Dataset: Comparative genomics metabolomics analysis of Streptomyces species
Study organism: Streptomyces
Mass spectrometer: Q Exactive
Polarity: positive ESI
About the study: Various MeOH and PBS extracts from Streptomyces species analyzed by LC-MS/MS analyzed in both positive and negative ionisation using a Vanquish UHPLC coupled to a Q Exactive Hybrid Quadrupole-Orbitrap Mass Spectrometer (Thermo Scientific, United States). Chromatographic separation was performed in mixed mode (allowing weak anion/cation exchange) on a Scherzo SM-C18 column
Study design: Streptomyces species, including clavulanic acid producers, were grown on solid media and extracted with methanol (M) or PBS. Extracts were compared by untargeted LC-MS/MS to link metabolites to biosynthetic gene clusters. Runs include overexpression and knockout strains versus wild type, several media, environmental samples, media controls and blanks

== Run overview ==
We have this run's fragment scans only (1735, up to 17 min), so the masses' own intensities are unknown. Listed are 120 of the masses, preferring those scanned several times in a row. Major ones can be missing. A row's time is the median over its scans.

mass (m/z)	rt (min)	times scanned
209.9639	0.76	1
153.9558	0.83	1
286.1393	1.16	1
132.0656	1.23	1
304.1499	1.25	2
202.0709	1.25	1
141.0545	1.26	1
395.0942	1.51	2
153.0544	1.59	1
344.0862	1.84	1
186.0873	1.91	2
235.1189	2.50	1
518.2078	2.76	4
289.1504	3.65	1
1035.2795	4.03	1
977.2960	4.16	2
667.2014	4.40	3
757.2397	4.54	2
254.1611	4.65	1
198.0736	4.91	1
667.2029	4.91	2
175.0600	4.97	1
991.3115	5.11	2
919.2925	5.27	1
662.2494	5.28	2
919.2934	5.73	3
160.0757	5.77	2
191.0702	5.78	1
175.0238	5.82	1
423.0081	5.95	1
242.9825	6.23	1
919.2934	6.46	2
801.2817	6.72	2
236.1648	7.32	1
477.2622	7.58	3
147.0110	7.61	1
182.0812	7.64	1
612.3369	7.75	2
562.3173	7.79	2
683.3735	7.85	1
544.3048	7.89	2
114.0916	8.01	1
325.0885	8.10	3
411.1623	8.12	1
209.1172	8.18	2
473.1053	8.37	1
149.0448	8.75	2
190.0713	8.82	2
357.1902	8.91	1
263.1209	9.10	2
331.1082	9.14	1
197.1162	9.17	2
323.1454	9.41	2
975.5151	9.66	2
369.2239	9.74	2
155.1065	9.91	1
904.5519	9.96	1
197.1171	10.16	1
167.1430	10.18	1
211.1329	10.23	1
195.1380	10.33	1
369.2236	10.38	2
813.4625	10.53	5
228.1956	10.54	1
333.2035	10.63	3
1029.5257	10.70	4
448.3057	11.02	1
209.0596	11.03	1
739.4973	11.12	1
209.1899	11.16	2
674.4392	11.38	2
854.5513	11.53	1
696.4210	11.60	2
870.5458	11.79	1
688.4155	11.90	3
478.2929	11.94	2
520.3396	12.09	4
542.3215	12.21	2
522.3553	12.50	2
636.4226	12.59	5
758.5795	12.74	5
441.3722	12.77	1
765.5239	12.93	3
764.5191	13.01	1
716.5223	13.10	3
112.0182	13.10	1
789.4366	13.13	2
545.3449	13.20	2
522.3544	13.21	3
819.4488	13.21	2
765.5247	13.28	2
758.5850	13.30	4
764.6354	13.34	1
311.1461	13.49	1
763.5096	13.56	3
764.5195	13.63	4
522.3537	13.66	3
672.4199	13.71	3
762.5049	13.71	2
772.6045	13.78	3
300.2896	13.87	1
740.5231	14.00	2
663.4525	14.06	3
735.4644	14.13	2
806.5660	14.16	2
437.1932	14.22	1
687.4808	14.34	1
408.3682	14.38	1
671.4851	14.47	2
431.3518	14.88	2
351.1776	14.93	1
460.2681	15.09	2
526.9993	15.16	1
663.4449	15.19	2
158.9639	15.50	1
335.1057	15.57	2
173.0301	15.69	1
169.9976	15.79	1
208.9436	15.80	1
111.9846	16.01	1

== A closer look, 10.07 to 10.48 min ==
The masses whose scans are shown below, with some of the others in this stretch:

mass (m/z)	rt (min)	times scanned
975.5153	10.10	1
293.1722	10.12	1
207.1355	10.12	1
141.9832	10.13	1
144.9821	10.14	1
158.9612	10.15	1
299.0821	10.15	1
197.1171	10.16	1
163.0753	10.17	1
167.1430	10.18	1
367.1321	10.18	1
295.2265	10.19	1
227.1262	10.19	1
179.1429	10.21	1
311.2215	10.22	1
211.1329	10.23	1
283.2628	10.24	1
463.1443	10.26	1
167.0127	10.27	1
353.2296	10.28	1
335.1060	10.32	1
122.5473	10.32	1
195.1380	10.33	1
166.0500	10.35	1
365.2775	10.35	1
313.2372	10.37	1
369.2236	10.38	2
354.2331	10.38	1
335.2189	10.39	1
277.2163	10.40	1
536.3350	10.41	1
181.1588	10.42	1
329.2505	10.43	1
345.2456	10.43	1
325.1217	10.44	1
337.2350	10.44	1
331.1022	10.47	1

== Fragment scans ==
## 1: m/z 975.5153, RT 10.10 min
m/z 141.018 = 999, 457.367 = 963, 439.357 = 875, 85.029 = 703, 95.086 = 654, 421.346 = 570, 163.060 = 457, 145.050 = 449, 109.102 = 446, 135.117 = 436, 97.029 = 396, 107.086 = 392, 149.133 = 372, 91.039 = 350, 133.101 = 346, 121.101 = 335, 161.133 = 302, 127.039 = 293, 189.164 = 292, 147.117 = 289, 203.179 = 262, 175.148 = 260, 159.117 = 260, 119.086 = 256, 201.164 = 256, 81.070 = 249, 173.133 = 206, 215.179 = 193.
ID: Likely formula C48H78O20 ([M+H]+, ion C48H79O20+). (p = 0.93).
Peak formulas, by exact mass:
  m/z 81.070 C6H9+
  m/z 85.029 C4H5O2+
  m/z 91.039 C3H7O3+
  m/z 95.086 C7H11+
  m/z 97.029 C5H5O2+
  m/z 107.086 C8H11+
  m/z 109.102 C8H13+
  m/z 119.086 C9H11+
  m/z 121.101 C9H13+
  m/z 127.039 C6H7O3+
  m/z 133.101 C10H13+
  m/z 135.117 C10H15+
  m/z 141.018 C6H5O4+
  m/z 145.050 C6H9O4+
  m/z 147.117 C11H15+
  m/z 149.133 C11H17+
  m/z 159.117 C12H15+
  m/z 161.133 C12H17+
  m/z 163.060 C6H11O5+
  m/z 173.133 C13H17+
  m/z 175.148 C13H19+
  m/z 189.164 C14H21+
  m/z 201.164 C15H21+
  m/z 203.179 C15H23+
  m/z 215.179 C16H23+

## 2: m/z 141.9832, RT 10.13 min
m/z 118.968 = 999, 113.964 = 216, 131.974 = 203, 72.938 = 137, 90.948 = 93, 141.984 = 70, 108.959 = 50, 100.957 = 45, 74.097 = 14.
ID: Likely inorganic or metal-containing ion. (p = 0.80)

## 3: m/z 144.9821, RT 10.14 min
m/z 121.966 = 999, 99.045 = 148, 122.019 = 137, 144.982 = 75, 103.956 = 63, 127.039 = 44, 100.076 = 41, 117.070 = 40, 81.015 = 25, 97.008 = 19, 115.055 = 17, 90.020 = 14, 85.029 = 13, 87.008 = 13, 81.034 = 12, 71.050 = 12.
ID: Likely inorganic or metal-containing ion. (p = 0.80)

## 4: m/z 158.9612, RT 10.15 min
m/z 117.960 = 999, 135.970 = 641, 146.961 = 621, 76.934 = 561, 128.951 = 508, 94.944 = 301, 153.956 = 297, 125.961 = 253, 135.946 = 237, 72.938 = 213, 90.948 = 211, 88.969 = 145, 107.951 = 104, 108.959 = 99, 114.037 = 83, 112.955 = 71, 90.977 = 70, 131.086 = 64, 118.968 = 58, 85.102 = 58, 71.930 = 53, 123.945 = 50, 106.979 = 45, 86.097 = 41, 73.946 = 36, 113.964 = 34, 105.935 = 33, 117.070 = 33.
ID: Likely inorganic or metal-containing ion. (p = 0.80)

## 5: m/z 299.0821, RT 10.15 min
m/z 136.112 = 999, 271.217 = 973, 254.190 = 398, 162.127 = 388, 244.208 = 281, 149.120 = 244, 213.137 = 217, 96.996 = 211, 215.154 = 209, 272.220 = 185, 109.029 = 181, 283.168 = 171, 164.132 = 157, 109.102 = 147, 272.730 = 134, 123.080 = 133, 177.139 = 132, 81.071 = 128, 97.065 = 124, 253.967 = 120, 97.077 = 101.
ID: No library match. No formula scored well. Small ions: 136.112 C9H14N+, 109.029 C6H5O2+, 97.077 C5H9N2+, 97.065 C6H9O+.

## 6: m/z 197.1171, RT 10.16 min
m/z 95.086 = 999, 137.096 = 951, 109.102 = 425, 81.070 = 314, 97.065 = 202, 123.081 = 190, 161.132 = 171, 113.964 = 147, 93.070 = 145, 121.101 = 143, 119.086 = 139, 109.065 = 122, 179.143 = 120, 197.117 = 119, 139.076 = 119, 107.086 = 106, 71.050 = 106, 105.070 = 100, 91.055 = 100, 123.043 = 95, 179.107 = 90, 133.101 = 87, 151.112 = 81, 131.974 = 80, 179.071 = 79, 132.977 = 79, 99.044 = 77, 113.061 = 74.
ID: Composition C11H17O3+; not identified further. (p = 1.00).
Peak formulas, by exact mass:
  m/z 71.050 C4H7O+
  m/z 81.070 C6H9+
  m/z 91.055 C7H7+
  m/z 93.070 C7H9+
  m/z 95.086 C7H11+
  m/z 97.065 C6H9O+
  m/z 99.044 C5H7O2+
  m/z 105.070 C8H9+
  m/z 107.086 C8H11+
  m/z 109.065 C7H9O+
  m/z 109.102 C8H13+
  m/z 113.061 C6H9O2+
  m/z 119.086 C9H11+
  m/z 121.101 C9H13+
  m/z 123.081 C8H11O+
  m/z 133.101 C10H13+
  m/z 137.096 C9H13O+
  m/z 139.076 C8H11O2+
  m/z 151.112 C10H15O+
  m/z 179.107 C11H15O2+
  m/z 197.117 C11H17O3+ (precursor)

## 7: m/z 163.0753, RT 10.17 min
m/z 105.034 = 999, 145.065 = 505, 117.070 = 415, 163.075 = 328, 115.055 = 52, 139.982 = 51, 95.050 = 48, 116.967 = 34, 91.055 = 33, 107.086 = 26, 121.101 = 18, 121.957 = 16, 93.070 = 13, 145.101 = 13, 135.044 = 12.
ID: Likely formula C10H10O2 ([M+H]+, ion C10H11O2+). (p = 0.80).
Structure candidates for C10H10O2 [M+H]+, most likely first:
  Benzoylacetone, CC(=O)CC(=O)c1ccccc1, p=0.06
  4-oxo-4-phenylbutanal, O=CCCC(=O)c1ccccc1, p=0.03
  Allyl benzoate, C=CCOC(=O)c1ccccc1, p=0.03
  other, p=0.88
Peak formulas, by exact mass:
  m/z 95.050 C6H7O+
  m/z 105.034 C7H5O+
  m/z 115.055 C9H7+
  m/z 117.070 C9H9+
  m/z 145.065 C10H9O+
  m/z 163.075 C10H11O2+ (precursor)

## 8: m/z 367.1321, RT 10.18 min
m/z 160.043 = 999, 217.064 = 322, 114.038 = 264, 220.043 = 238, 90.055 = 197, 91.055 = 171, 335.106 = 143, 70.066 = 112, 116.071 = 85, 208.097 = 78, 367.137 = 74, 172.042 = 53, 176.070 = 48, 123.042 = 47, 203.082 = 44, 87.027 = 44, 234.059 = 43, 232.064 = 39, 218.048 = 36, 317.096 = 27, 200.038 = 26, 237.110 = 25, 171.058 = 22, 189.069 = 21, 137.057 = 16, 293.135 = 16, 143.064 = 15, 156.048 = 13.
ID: Likely formula C17H22N2O5S ([M+H]+, ion C17H23N2O5S+). (p = 0.96).
Structure candidates for C17H22N2O5S [M+H]+, most likely first:
  COC(=O)C(NC(=O)Cc1ccccc1)C1NC(C(=O)O)C(C)(C)S1, p=0.55
  other, p=0.45
Peak formulas, by exact mass:
  m/z 70.066 C4H8N+
  m/z 87.027 C4H7S+
  m/z 90.055 C3H8NO2+
  m/z 91.055 C7H7+
  m/z 114.038 C5H8NS+
  m/z 116.071 C5H10NO2+
  m/z 160.043 C6H10NO2S+
  m/z 172.042 C7H10NO2S+
  m/z 176.070 C10H10NO2+
  m/z 203.082 C11H11N2O2+
  m/z 208.097 C11H14NO3+
  m/z 217.064 C8H13N2O3S+
  m/z 220.043 C11H10NO2S+
  m/z 234.059 C12H12NO2S+
  m/z 367.137 C17H23N2O5S+ (precursor)

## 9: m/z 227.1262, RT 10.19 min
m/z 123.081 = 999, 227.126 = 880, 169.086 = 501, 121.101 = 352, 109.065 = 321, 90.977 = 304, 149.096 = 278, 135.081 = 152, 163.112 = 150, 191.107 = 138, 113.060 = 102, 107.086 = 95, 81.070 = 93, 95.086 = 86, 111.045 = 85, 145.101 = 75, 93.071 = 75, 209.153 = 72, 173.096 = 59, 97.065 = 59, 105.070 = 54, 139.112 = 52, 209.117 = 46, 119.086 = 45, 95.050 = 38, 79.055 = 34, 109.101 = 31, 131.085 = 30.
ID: Tentative composition C10H20NaO4+. This spectrum alone may not be enough to confirm it. (p = 0.68).
Peak formulas, by exact mass:
  m/z 81.070 C6H9+
  m/z 93.071 C7H9+
  m/z 95.086 C7H11+
  m/z 97.065 C6H9O+
  m/z 105.070 C8H9+
  m/z 107.086 C8H11+
  m/z 109.065 C7H9O+
  m/z 111.045 C6H7O2+
  m/z 113.060 C6H9O2+
  m/z 119.086 C9H11+
  m/z 121.101 C9H13+
  m/z 123.081 C8H11O+
  m/z 135.081 C9H11O+
  m/z 139.112 C9H15O+
  m/z 149.096 C10H13O+
  m/z 227.126 C10H20NaO4+ (precursor)

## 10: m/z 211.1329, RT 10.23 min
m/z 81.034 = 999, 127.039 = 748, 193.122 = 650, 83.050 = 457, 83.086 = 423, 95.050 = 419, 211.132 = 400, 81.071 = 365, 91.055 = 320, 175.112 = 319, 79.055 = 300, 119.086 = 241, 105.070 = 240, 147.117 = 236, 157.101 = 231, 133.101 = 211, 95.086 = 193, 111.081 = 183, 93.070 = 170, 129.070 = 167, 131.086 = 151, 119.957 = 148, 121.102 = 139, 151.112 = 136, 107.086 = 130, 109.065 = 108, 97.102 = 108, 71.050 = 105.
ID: Composition C12H19O3+; not identified further. (p = 1.00).
Structure candidates for C12H18O3 [M+H]+, most likely first:
  2-furan-octanoic acid, O=C(O)CCCCCCCc1ccco1, p=0.38
  other, p=0.62
Peak formulas, by exact mass:
  m/z 71.050 C4H7O+
  m/z 79.055 C6H7+
  m/z 81.034 C5H5O+
  m/z 81.071 C6H9+
  m/z 83.050 C5H7O+
  m/z 83.086 C6H11+
  m/z 91.055 C7H7+
  m/z 93.070 C7H9+
  m/z 95.050 C6H7O+
  m/z 95.086 C7H11+
  m/z 97.102 C7H13+
  m/z 105.070 C8H9+
  m/z 107.086 C8H11+
  m/z 109.065 C7H9O+
  m/z 111.081 C7H11O+
  m/z 119.086 C9H11+
  m/z 121.102 C9H13+
  m/z 127.039 C6H7O3+
  m/z 129.070 C10H9+
  m/z 131.086 C10H11+
  m/z 133.101 C10H13+
  m/z 147.117 C11H15+
  m/z 151.112 C10H15O+
  m/z 157.101 C12H13+
  m/z 175.112 C12H15O+
  m/z 193.122 C12H17O2+
  m/z 211.132 C12H19O3+ (precursor)

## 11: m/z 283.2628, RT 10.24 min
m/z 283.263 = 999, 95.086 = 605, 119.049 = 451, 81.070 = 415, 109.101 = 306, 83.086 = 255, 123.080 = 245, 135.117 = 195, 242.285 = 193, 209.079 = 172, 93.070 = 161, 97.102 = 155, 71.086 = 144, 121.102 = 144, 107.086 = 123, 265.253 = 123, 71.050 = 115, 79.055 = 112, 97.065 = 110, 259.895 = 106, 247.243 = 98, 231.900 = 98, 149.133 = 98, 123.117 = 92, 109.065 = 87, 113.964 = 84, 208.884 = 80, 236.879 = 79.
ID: Composition C18H35O2+; not identified further. (p = 1.00).
Peak formulas, by exact mass:
  m/z 71.050 C4H7O+
  m/z 71.086 C5H11+
  m/z 79.055 C6H7+
  m/z 81.070 C6H9+
  m/z 83.086 C6H11+
  m/z 93.070 C7H9+
  m/z 95.086 C7H11+
  m/z 97.065 C6H9O+
  m/z 97.102 C7H13+
  m/z 107.086 C8H11+
  m/z 109.065 C7H9O+
  m/z 109.101 C8H13+
  m/z 121.102 C9H13+
  m/z 123.080 C8H11O+
  m/z 123.117 C9H15+
  m/z 135.117 C10H15+
  m/z 149.133 C11H17+
  m/z 247.243 C18H31+
  m/z 265.253 C18H33O+
  m/z 283.263 C18H35O2+ (precursor)

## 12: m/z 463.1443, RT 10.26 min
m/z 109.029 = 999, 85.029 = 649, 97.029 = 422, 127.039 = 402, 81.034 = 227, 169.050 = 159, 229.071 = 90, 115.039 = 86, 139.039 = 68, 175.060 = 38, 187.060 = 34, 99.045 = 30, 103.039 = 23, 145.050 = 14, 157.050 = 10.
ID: Composition C19H27O13+; not identified further. (p = 0.93). Likely class: Carboxylic acids and derivatives.
Peak formulas, by exact mass:
  m/z 81.034 C5H5O+
  m/z 85.029 C4H5O2+
  m/z 97.029 C5H5O2+
  m/z 109.029 C6H5O2+
  m/z 115.039 C5H7O3+
  m/z 127.039 C6H7O3+
  m/z 139.039 C7H7O3+
  m/z 169.050 C8H9O4+
  m/z 229.071 C10H13O6+

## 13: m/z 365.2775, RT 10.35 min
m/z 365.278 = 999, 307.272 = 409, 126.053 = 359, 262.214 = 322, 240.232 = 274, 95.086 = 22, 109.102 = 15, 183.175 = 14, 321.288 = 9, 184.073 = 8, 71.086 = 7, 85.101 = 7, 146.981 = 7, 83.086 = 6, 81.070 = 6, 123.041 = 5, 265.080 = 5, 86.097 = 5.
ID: Composition C19H38N2NaO3+; not identified further. (p = 0.98). Likely class: Carboxylic acids and derivatives.
Peak formulas, by exact mass:
  m/z 95.086 C7H11+
  m/z 126.053 C4H9NNaO2+
  m/z 240.232 C15H30NO+
  m/z 262.214 C15H29NNaO+
  m/z 365.278 C19H38N2NaO3+ (precursor)

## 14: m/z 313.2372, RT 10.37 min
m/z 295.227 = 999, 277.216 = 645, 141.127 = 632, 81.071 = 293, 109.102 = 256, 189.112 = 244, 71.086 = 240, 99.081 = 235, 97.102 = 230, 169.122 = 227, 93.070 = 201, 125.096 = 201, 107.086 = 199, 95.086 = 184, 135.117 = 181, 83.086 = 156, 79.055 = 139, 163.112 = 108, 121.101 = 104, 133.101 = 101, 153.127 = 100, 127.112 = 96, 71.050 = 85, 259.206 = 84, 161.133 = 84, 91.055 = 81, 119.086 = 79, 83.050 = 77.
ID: Composition C18H33O4+; not identified further. (p = 1.00).
Peak formulas, by exact mass:
  m/z 71.050 C4H7O+
  m/z 71.086 C5H11+
  m/z 79.055 C6H7+
  m/z 81.071 C6H9+
  m/z 83.050 C5H7O+
  m/z 83.086 C6H11+
  m/z 91.055 C7H7+
  m/z 93.070 C7H9+
  m/z 95.086 C7H11+
  m/z 97.102 C7H13+
  m/z 99.081 C6H11O+
  m/z 107.086 C8H11+
  m/z 109.102 C8H13+
  m/z 119.086 C9H11+
  m/z 121.101 C9H13+
  m/z 125.096 C8H13O+
  m/z 127.112 C8H15O+
  m/z 133.101 C10H13+
  m/z 135.117 C10H15+
  m/z 141.127 C9H17O+
  m/z 153.127 C10H17O+
  m/z 161.133 C12H17+
  m/z 163.112 C11H15O+
  m/z 169.122 C10H17O2+
  m/z 189.112 C9H17O4+
  m/z 259.206 C18H27O+
  m/z 277.216 C18H29O2+

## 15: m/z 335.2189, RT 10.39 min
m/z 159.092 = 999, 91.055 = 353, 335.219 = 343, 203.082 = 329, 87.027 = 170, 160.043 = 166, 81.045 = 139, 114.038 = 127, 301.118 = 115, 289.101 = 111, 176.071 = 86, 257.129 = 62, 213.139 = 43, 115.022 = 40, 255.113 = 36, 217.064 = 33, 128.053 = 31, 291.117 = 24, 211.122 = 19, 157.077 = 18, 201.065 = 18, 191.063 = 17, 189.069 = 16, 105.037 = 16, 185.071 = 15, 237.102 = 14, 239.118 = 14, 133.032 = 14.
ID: Composition C18H32NaO4+; not identified further. Another ion of the same compound would help confirm this.

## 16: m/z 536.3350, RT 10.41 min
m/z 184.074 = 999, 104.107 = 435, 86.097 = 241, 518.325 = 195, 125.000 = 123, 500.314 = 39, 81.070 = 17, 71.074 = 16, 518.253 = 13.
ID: A weak lead: LPC 18:2;O, C26H50NO8P, [M+H]+. (p = 0.95).
Peak formulas, by exact mass:
  m/z 86.097 C5H12N+
  m/z 104.107 C5H14NO+
  m/z 125.000 C2H6O4P+
  m/z 184.074 C5H15NO4P+
  m/z 518.325 C26H49NO7P+

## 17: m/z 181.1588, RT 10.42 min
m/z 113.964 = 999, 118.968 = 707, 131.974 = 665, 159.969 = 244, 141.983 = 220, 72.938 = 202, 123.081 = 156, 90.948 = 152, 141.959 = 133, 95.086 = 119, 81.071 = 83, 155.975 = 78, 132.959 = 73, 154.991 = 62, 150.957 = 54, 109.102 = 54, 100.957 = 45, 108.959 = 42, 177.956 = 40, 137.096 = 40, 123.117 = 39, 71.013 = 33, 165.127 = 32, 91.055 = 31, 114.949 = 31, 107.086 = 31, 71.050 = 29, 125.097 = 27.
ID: Tentative composition C12H21O+. This spectrum alone may not be enough to confirm it. Some main peaks are unassigned, so the spectrum may be mixed.

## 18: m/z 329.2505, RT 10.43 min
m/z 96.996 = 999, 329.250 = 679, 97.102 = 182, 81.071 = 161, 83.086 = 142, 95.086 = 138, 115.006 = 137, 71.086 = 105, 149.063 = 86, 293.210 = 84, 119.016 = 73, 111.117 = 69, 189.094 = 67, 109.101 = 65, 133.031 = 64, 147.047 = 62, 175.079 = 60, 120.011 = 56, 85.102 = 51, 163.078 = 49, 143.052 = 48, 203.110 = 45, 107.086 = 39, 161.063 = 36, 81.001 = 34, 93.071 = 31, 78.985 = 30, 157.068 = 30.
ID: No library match. No formula scored well. Small ions: 111.117 C8H15+, 109.101 C8H13+, 97.102 C7H13+, 95.086 C7H11+, 85.102 C6H13+, 83.086 C6H11+, 81.071 C6H9+, 71.086 C5H11+.

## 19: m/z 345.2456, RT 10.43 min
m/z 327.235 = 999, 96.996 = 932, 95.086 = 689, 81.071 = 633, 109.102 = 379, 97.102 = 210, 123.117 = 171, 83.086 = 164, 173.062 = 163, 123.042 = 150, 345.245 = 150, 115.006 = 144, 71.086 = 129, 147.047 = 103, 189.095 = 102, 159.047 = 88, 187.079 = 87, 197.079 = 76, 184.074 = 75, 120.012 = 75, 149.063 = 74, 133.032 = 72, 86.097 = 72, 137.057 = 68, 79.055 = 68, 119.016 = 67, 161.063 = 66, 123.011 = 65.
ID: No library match. No formula scored well. Small ions: 123.117 C9H15+, 109.102 C8H13+, 97.102 C7H13+, 95.086 C7H11+, 86.097 C5H12N+, 83.086 C6H11+, 81.071 C6H9+, 79.055 C6H7+, 71.086 C5H11+.

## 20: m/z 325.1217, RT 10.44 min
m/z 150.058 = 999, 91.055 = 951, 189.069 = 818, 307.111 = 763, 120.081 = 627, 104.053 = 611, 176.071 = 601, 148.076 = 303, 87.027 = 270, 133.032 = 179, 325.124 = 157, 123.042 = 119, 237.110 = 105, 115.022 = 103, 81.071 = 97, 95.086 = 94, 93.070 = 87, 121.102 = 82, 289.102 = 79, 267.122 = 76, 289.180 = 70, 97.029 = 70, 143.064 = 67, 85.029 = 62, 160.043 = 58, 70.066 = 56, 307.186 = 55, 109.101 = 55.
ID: Likely formula C15H20N2O4S ([M+H]+, ion C15H21N2O4S+). (p = 0.81). Likely class: Carboxylic acids and derivatives.
Structure candidates for C15H20N2O4S [M+H]+, most likely first:
  CSCCC(NC(=O)CNC(=O)Cc1ccccc1)C(=O)O, p=0.44
  CC(C)(S)C(NC(=O)CNC(=O)Cc1ccccc1)C(=O)O (in silico), p=0.07
  other, p=0.49
Peak formulas, by exact mass:
  m/z 70.066 C4H8N+
  m/z 81.071 C6H9+
  m/z 85.029 C4H5O2+
  m/z 87.027 C4H7S+
  m/z 91.055 C7H7+
  m/z 93.070 C7H9+
  m/z 95.086 C7H11+
  m/z 97.029 C5H5O2+
  m/z 104.053 C4H10NS+
  m/z 109.101 C8H13+
  m/z 115.022 C5H7OS+
  m/z 120.081 C8H10N+
  m/z 121.102 C9H13+
  m/z 133.032 C5H9O2S+
  m/z 143.064 C6H11N2S+
  m/z 148.076 C9H10NO+
  m/z 150.058 C5H12NO2S+
  m/z 160.043 C6H10NO2S+
  m/z 176.071 C10H10NO2+
  m/z 189.069 C7H13N2O2S+
  m/z 289.102 C15H17N2O2S+
  m/z 325.124 C15H21N2O4S+ (precursor)

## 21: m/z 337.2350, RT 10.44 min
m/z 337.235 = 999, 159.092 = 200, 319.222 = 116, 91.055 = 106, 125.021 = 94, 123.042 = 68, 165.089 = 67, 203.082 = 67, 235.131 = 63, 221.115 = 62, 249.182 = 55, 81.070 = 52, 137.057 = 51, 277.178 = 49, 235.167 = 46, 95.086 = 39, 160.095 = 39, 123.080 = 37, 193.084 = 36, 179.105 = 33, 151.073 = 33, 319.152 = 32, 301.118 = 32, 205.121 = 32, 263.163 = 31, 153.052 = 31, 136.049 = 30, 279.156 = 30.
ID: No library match. No formula scored well. Small ions: 159.092 C10H11N2+, 123.080 C8H11O+, 95.086 C7H11+, 91.055 C7H7+, 81.070 C6H9+.

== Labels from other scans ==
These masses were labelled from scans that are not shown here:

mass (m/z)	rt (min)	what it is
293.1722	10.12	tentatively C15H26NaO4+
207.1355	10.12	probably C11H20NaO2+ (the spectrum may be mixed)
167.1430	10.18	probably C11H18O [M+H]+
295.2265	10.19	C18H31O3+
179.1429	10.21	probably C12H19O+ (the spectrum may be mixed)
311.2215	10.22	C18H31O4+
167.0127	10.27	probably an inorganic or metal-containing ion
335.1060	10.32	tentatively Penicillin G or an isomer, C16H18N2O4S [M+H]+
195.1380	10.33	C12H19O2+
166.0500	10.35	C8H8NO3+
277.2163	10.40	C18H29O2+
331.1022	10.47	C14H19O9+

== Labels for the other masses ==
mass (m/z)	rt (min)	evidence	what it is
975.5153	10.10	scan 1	probably C48H78O20 [M+H]+
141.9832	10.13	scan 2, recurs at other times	probably an inorganic or metal-containing ion (perhaps background, or a peak's tail)
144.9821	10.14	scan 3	probably an inorganic or metal-containing ion
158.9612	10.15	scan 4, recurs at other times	probably an inorganic or metal-containing ion (perhaps background, or a peak's tail)
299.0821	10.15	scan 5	unknown
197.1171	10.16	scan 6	C11H17O3+
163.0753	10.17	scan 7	probably C10H10O2 [M+H]+
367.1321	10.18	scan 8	probably C17H22N2O5S [M+H]+
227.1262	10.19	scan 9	tentatively C10H20NaO4+
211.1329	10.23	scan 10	C12H19O3+
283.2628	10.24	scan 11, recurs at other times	C18H35O2+ (perhaps background, or a peak's tail)
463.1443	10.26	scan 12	C19H27O13+
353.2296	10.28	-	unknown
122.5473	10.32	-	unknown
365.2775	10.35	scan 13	C19H38N2NaO3+
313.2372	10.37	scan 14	C18H33O4+
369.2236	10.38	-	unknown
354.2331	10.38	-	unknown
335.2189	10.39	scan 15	probably C18H32NaO4+
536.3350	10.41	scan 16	tentatively LPC 18:2;O, C26H50NO8P [M+H]+
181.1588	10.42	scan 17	tentatively C12H21O+ (the spectrum may be mixed)
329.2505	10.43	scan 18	unknown
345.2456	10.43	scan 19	unknown
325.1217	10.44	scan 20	probably C15H20N2O4S [M+H]+
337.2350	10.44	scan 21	unknown